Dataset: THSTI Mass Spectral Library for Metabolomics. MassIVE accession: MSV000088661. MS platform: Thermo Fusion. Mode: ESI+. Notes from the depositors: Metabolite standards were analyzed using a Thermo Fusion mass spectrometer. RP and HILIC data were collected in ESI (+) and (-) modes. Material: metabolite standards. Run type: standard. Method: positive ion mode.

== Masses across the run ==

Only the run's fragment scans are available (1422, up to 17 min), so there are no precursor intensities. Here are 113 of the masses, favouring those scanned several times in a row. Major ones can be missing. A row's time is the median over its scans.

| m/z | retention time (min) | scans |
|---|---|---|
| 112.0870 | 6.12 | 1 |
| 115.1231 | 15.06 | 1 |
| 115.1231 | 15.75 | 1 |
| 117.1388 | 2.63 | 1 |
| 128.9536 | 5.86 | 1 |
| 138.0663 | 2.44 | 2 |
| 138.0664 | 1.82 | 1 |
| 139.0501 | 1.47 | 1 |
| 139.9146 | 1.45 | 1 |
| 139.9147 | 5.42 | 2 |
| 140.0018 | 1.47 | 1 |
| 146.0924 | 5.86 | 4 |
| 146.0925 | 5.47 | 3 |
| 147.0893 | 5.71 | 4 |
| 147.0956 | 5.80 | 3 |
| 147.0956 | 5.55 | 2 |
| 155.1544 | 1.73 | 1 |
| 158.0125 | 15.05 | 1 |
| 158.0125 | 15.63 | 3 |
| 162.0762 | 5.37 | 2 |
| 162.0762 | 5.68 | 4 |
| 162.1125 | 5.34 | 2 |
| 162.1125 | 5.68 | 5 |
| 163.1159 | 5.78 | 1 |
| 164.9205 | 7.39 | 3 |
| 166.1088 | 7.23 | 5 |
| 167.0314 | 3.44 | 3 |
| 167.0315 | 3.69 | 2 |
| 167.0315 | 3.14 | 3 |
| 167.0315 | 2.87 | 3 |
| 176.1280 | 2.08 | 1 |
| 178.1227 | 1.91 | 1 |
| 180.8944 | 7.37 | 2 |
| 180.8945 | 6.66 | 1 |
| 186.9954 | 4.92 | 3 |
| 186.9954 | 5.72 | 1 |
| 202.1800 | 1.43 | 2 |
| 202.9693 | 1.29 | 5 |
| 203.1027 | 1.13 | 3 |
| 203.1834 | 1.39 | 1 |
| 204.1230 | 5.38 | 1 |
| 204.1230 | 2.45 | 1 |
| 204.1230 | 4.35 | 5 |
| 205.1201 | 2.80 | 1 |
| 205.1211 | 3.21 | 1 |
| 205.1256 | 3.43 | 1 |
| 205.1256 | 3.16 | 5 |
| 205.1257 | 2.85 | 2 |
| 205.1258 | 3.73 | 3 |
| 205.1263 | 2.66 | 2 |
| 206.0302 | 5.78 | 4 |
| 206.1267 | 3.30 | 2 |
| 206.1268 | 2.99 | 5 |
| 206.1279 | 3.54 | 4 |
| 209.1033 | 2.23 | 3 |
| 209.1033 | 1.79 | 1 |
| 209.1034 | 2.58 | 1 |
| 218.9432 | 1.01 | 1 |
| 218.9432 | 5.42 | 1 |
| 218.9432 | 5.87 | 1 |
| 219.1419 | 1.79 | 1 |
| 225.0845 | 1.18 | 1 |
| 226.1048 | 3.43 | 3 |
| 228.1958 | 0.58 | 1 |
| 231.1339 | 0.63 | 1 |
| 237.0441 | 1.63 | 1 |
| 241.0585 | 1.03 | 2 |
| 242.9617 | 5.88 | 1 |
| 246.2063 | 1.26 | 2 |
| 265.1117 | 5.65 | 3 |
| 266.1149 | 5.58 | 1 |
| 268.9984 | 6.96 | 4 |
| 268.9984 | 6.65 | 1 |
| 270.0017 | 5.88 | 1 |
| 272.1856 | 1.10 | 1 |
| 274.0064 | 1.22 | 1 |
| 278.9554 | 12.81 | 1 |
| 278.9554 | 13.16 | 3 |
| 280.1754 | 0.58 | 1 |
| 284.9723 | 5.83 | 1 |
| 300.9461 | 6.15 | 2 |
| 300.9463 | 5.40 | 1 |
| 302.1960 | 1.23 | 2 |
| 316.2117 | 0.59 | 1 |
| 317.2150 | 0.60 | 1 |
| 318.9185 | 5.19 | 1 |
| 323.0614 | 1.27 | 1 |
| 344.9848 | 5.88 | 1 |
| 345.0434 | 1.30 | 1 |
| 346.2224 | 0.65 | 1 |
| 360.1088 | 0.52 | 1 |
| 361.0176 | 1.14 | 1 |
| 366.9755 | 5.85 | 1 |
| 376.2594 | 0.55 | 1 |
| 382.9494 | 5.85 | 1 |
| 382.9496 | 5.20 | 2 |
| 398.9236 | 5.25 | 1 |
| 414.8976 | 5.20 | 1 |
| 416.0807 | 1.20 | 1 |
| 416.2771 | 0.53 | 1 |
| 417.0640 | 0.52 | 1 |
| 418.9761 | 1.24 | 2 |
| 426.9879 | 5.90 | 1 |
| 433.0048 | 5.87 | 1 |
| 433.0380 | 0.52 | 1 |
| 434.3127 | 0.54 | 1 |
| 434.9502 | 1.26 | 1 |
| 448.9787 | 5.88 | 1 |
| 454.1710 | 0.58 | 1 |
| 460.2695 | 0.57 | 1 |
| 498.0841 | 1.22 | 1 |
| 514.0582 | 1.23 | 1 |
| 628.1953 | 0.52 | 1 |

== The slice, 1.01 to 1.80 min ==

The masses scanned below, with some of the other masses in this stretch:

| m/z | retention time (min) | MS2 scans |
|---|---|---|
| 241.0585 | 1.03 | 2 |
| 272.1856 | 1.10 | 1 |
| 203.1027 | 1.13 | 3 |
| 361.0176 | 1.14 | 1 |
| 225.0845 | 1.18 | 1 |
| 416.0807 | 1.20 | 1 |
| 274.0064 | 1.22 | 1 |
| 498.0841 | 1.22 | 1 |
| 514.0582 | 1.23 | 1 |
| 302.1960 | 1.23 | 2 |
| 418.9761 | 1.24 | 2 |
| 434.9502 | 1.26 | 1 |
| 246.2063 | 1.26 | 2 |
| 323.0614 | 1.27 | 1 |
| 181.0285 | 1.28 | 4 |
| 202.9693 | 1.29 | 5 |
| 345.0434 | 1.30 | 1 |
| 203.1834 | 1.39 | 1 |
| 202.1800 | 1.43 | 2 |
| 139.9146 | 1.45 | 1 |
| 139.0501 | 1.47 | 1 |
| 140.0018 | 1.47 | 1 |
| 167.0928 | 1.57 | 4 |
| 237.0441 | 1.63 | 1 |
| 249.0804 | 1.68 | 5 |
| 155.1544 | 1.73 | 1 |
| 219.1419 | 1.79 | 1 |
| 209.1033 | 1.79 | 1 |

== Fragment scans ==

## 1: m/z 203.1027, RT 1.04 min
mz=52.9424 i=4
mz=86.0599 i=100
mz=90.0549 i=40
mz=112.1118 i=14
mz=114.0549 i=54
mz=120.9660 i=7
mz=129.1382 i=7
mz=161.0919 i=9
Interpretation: Tentatively 2-[[(2S)-2-acetamidopropanoyl]amino]propanoic acid, CC(=O)NC(C)C(=O)NC(C)C(=O)O or a related isomer (C8H14N2O4, [M+H]+). Class: Carboxylic acids and derivatives.
Fragment ions: 161.0919 C6H13N2O3+ loss of C2H2O; 114.0549 C5H8NO2+ loss of C3H7NO2; 112.1118 C7H14N+ loss of CHNO4; 90.0549 C3H8NO2+; 86.0599 C4H8NO+

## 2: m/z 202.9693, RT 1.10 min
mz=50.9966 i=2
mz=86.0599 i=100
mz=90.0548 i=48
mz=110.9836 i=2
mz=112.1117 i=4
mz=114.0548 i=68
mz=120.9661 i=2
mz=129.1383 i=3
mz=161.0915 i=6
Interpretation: Unassigned.

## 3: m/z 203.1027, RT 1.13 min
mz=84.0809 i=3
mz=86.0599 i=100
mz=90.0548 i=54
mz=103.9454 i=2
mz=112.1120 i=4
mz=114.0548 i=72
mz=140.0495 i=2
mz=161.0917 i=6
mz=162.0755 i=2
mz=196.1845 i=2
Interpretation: Tentatively 2-[[(2S)-2-acetamidopropanoyl]amino]propanoic acid, CC(=O)NC(C)C(=O)NC(C)C(=O)O or a related isomer (C8H14N2O4, [M+H]+). Class: Carboxylic acids and derivatives.
Fragment ions: 161.0917 C6H13N2O3+ loss of C2H2O; 114.0548 C5H8NO2+ loss of C3H7NO2; 90.0548 C3H8NO2+; 86.0599 C4H8NO+

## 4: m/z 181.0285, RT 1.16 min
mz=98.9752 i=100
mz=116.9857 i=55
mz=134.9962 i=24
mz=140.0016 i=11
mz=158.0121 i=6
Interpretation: Reads as calcium adduct ion (CaC6H9N2O2+).

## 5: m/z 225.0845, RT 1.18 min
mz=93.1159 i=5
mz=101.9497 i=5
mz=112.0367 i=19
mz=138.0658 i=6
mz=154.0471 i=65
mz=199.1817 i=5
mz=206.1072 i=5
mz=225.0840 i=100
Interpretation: Elutes with scan 1, and the two masses fit one molecule, C8H14N2O4, as [M+H]+ there and [M+Na]+ here. The ion is then C8H14N2NaO4+.
Fragment ions: 225.0840 precursor; 154.0471 C5H9NNaO3+ loss of C3H5NO; 112.0367 C3H7NNaO2+

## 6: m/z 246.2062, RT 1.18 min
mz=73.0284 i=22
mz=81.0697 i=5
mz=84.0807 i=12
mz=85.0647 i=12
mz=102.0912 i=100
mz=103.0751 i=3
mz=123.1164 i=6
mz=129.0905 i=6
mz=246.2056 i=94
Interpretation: Ion formula C13H28NO3+; adduct and structure open.
Fragment ions: 246.2056 precursor; 129.0905 C7H13O2+; 123.1164 C9H15+; 102.0912 C5H12NO+; 85.0647 C5H9O+; 84.0807 C5H10N+; 81.0697 C6H9+; 73.0284 C3H5O2+

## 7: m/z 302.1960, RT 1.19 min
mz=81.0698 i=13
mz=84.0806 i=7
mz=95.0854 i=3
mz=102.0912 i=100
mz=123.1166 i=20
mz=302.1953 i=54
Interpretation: Tentatively CC1(C)CC(OC(=O)CCC(=O)O)CC(C)(C)N1CCO (C15H27NO5, [M+H]+).
Fragment ions: 302.1953 precursor; 123.1166 C9H15+; 102.0912 C5H12NO+; 84.0806 C5H10N+; 81.0698 C6H9+
Possible structures for C15H27NO5 [M+H]+ (probability): CC1(C)CC(OC(=O)CCC(=O)O)CC(C)(C)N1CCO (65%); CC1(C)CC(O)CC(C)(C)N1CCOC(=O)CCC(=O)O (5%); CCON1C(C)(C)CC(OC(=O)CCC(=O)O)CC1(C)C (4%); CC(O)N1C(C)(C)CC(OC(=O)CCC(=O)O)CC1(C)C (3%); not listed (23%)

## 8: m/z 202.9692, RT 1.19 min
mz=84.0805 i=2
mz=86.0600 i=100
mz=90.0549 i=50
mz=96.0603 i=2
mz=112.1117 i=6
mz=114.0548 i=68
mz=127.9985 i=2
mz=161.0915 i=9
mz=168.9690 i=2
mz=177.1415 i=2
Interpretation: Not annotated.

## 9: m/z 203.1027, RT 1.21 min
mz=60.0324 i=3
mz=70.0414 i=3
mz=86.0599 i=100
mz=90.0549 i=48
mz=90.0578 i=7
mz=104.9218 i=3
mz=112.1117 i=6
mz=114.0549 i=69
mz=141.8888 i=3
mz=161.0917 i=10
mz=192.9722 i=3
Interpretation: Tentatively 2-[[(2S)-2-acetamidopropanoyl]amino]propanoic acid, CC(=O)NC(C)C(=O)NC(C)C(=O)O or a related isomer (C8H14N2O4, [M+H]+). Class: Carboxylic acids and derivatives.
Fragment ions: 161.0917 C6H13N2O3+ loss of C2H2O; 114.0549 C5H8NO2+ loss of C3H7NO2; 112.1117 C7H14N+ loss of CHNO4; 90.0549 C3H8NO2+; 86.0599 C4H8NO+

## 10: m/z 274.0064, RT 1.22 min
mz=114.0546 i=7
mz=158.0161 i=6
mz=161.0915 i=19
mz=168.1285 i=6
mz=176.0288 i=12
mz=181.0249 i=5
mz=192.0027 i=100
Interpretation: Precursor loses H3PO4 to 176.0288.

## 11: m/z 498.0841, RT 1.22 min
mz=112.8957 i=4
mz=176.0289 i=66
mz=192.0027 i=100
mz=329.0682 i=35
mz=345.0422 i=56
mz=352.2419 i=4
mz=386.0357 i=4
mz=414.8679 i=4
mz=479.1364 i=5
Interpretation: Ion formula probably C24H21Cl2F3NO3+.
Fragment ions: 345.0422 C17H14Cl2F3+; 176.0289 C4H9ClF2NO2+
Possible structures for C24H20Cl2F3NO3 [M+H]+ (probability): CCOC(=O)c1cccc(-c2ccc(C(C)C(O)(c3ccnc(Cl)c3)C(F)(F)F)c(Cl)c2)c1 (14%); CC(=O)Cc1ccc(Oc2ccc(C(C)C(O)(c3ccnc(Cl)c3)C(F)(F)F)c(Cl)c2)cc1 (5%); CC(c1ccc(-c2ccc(CCC(=O)O)cc2)cc1Cl)C(O)(c1ccnc(Cl)c1)C(F)(F)F (3%); not listed (78%)

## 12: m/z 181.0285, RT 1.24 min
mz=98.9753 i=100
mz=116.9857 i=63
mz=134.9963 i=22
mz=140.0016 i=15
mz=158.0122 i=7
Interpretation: Reads as calcium adduct ion (CaC6H9N2O2+).

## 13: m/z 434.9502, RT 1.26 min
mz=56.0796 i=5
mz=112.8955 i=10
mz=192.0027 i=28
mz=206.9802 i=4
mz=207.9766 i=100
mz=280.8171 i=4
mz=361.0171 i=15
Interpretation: Reads as inorganic or metal-containing ion.

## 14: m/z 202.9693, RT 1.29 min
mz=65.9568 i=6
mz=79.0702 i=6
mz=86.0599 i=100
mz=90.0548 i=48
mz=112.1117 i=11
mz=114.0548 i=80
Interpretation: Unassigned.

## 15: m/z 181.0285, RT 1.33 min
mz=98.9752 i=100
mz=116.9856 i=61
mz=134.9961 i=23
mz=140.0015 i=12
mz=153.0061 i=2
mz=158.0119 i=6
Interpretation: Reads as calcium adduct ion (CaC6H9N2O2+).

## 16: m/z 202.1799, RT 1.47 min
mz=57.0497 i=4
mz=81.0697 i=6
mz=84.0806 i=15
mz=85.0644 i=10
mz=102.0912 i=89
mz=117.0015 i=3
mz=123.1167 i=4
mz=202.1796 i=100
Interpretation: Putatively 4-Hydroxy-1-(2-hydroxyethyl)-2,2,6,6-tetramethylpiperidine (C11H23NO2, [M+H]+): CC1(C)CC(O)CC(C)(C)N1CCO.
Fragment ions: 202.1796 precursor; 123.1167 C9H15+; 102.0912 C5H12NO+; 85.0644 C5H9O+; 84.0806 C5H10N+ tetrahydropyridinium (piperidine type); 81.0697 C6H9+

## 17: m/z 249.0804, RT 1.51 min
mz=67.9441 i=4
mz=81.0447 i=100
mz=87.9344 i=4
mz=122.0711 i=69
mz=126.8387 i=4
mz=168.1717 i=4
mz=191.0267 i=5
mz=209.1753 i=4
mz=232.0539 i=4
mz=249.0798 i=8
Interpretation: Ion C11H13N4OS+, likely [M]+ of C11H13N4OS; structure open. Class: Diazines.
Fragment ions: 249.0798 precursor; 232.0539 C11H10N3OS+ loss of NH3; 191.0267 C9H7N2OS+ loss of C2H6N2; 122.0711 C6H8N3+; 81.0447 C4H5N2+
Possible structures for C11H13N4OS [M]+ (probability): Cc1ncc(C[n+]2csc(C=O)c2C)c(N)n1 (in silico) (21%); not listed (79%)

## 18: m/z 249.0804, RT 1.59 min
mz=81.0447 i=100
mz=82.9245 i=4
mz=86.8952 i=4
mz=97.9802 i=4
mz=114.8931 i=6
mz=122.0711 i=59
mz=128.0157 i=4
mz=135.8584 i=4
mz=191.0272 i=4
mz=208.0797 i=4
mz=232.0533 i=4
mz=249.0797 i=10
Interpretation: Ion C11H13N4OS+, likely [M]+ of C11H13N4OS; structure open. Class: Diazines.
Fragment ions: 249.0797 precursor; 232.0533 C11H10N3OS+ loss of NH3; 191.0272 C9H7N2OS+ loss of C2H6N2; 122.0711 C6H8N3+; 81.0447 C4H5N2+
Possible structures for C11H13N4OS [M]+ (probability): Cc1ncc(C[n+]2csc(C=O)c2C)c(N)n1 (in silico) (21%); not listed (79%)

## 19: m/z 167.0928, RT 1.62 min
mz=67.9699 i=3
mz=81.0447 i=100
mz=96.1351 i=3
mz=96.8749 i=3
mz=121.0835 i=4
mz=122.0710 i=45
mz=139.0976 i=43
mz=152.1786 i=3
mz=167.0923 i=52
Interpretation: Ion formula C7H11N4O+; adduct and structure open.
Fragment ions: 167.0923 precursor; 139.0976 C6H11N4+ loss of CO; 122.0710 C6H8N3+ loss of CH3NO; 81.0447 C4H5N2+ loss of C3H6N2O

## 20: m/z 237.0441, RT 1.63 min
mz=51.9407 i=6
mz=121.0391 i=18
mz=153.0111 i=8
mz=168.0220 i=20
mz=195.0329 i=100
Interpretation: Ion C9H9N4O2S+, likely [M+H]+ of C9H8N4O2S; structure open.
Fragment ions: 195.0329 C7H7N4OS+ loss of C2H2O; 168.0220 C6H6N3OS+ loss of C3H3NO; 153.0111 C6H5N2OS+ loss of C3H4N2O; 121.0391 C6H5N2O+

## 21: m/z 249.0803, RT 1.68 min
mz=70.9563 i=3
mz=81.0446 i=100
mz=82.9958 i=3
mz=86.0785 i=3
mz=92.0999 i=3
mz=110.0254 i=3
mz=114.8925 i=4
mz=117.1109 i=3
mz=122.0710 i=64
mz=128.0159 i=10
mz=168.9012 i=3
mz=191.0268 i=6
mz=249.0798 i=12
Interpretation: Ion C11H13N4OS+, likely [M]+ of C11H13N4OS; structure open. Class: Diazines.
Fragment ions: 249.0798 precursor; 191.0268 C9H7N2OS+ loss of C2H6N2; 128.0159 C5H6NOS+; 122.0710 C6H8N3+; 81.0446 C4H5N2+
Possible structures for C11H13N4OS [M]+ (probability): Cc1ncc(C[n+]2csc(C=O)c2C)c(N)n1 (in silico) (21%); not listed (79%)

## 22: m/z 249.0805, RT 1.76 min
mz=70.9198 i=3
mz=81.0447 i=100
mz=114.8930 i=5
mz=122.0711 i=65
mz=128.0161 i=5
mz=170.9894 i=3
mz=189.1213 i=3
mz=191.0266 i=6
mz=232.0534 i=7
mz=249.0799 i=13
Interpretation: Ion C11H13N4OS+, likely [M]+ of C11H13N4OS; structure open. Class: Diazines.
Fragment ions: 249.0799 precursor; 232.0534 C11H10N3OS+ loss of NH3; 191.0266 C9H7N2OS+ loss of C2H6N2; 128.0161 C5H6NOS+; 122.0711 C6H8N3+; 81.0447 C4H5N2+
Possible structures for C11H13N4OS [M]+ (probability): Cc1ncc(C[n+]2csc(C=O)c2C)c(N)n1 (in silico) (21%); not listed (79%)

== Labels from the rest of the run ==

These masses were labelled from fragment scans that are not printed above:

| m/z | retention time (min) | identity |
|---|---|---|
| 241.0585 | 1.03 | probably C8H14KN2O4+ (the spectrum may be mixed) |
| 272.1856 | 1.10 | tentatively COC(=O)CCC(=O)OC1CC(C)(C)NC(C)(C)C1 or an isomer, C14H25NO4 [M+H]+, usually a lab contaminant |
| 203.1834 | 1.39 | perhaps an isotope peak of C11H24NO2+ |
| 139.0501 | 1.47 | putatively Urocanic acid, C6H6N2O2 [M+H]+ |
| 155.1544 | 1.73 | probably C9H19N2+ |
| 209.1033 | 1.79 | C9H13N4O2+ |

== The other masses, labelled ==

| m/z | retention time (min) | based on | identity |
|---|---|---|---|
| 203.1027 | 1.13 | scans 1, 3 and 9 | tentatively 2-[[(2S)-2-acetamidopropanoyl]amino]propanoic acid or an isomer, C8H14N2O4 [M+H]+ |
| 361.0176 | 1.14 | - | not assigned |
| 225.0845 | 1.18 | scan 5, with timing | probably [M+Na]+ of the molecule that gives 203.1027 (C8H14N2O4) |
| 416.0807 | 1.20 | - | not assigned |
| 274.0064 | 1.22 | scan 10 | not assigned |
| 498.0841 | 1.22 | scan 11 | tentatively C24H21Cl2F3NO3+ |
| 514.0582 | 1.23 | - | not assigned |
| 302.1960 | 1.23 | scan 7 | tentatively CC1(C)CC(OC(=O)CCC(=O)O)CC(C)(C)N1CCO, C15H27NO5 [M+H]+, usually a lab contaminant |
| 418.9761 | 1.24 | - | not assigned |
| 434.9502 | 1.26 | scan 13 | probably an inorganic or metal-containing ion |
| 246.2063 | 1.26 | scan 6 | C13H28NO3+ |
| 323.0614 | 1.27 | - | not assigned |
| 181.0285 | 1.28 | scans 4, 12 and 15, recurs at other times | probably a calcium adduct ion (perhaps background, or a peak's tail) |
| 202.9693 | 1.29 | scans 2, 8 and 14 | not assigned |
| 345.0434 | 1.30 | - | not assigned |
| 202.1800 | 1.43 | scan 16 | putatively 4-Hydroxy-1-(2-hydroxyethyl)-2,2,6,6-tetramethylpiperidine, C11H23NO2 [M+H]+, usually a lab contaminant |
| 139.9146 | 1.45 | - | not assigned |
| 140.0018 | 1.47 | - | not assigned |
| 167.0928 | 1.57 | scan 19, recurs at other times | C7H11N4O+ (perhaps background, or a peak's tail) |
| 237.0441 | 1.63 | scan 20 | probably C9H8N4O2S [M+H]+ |
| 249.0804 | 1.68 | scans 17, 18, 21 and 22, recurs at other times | probably C11H13N4OS [M]+ (perhaps background, or a peak's tail) |
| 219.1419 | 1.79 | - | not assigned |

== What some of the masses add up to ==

- At 1.13 min, 2 masses probably come from one molecule, tentatively 2-[[(2S)-2-acetamidopropanoyl]amino]propanoic acid or an isomer (C8H14N2O4): 203.1027 [M+H]+ and 225.0845 [M+Na]+.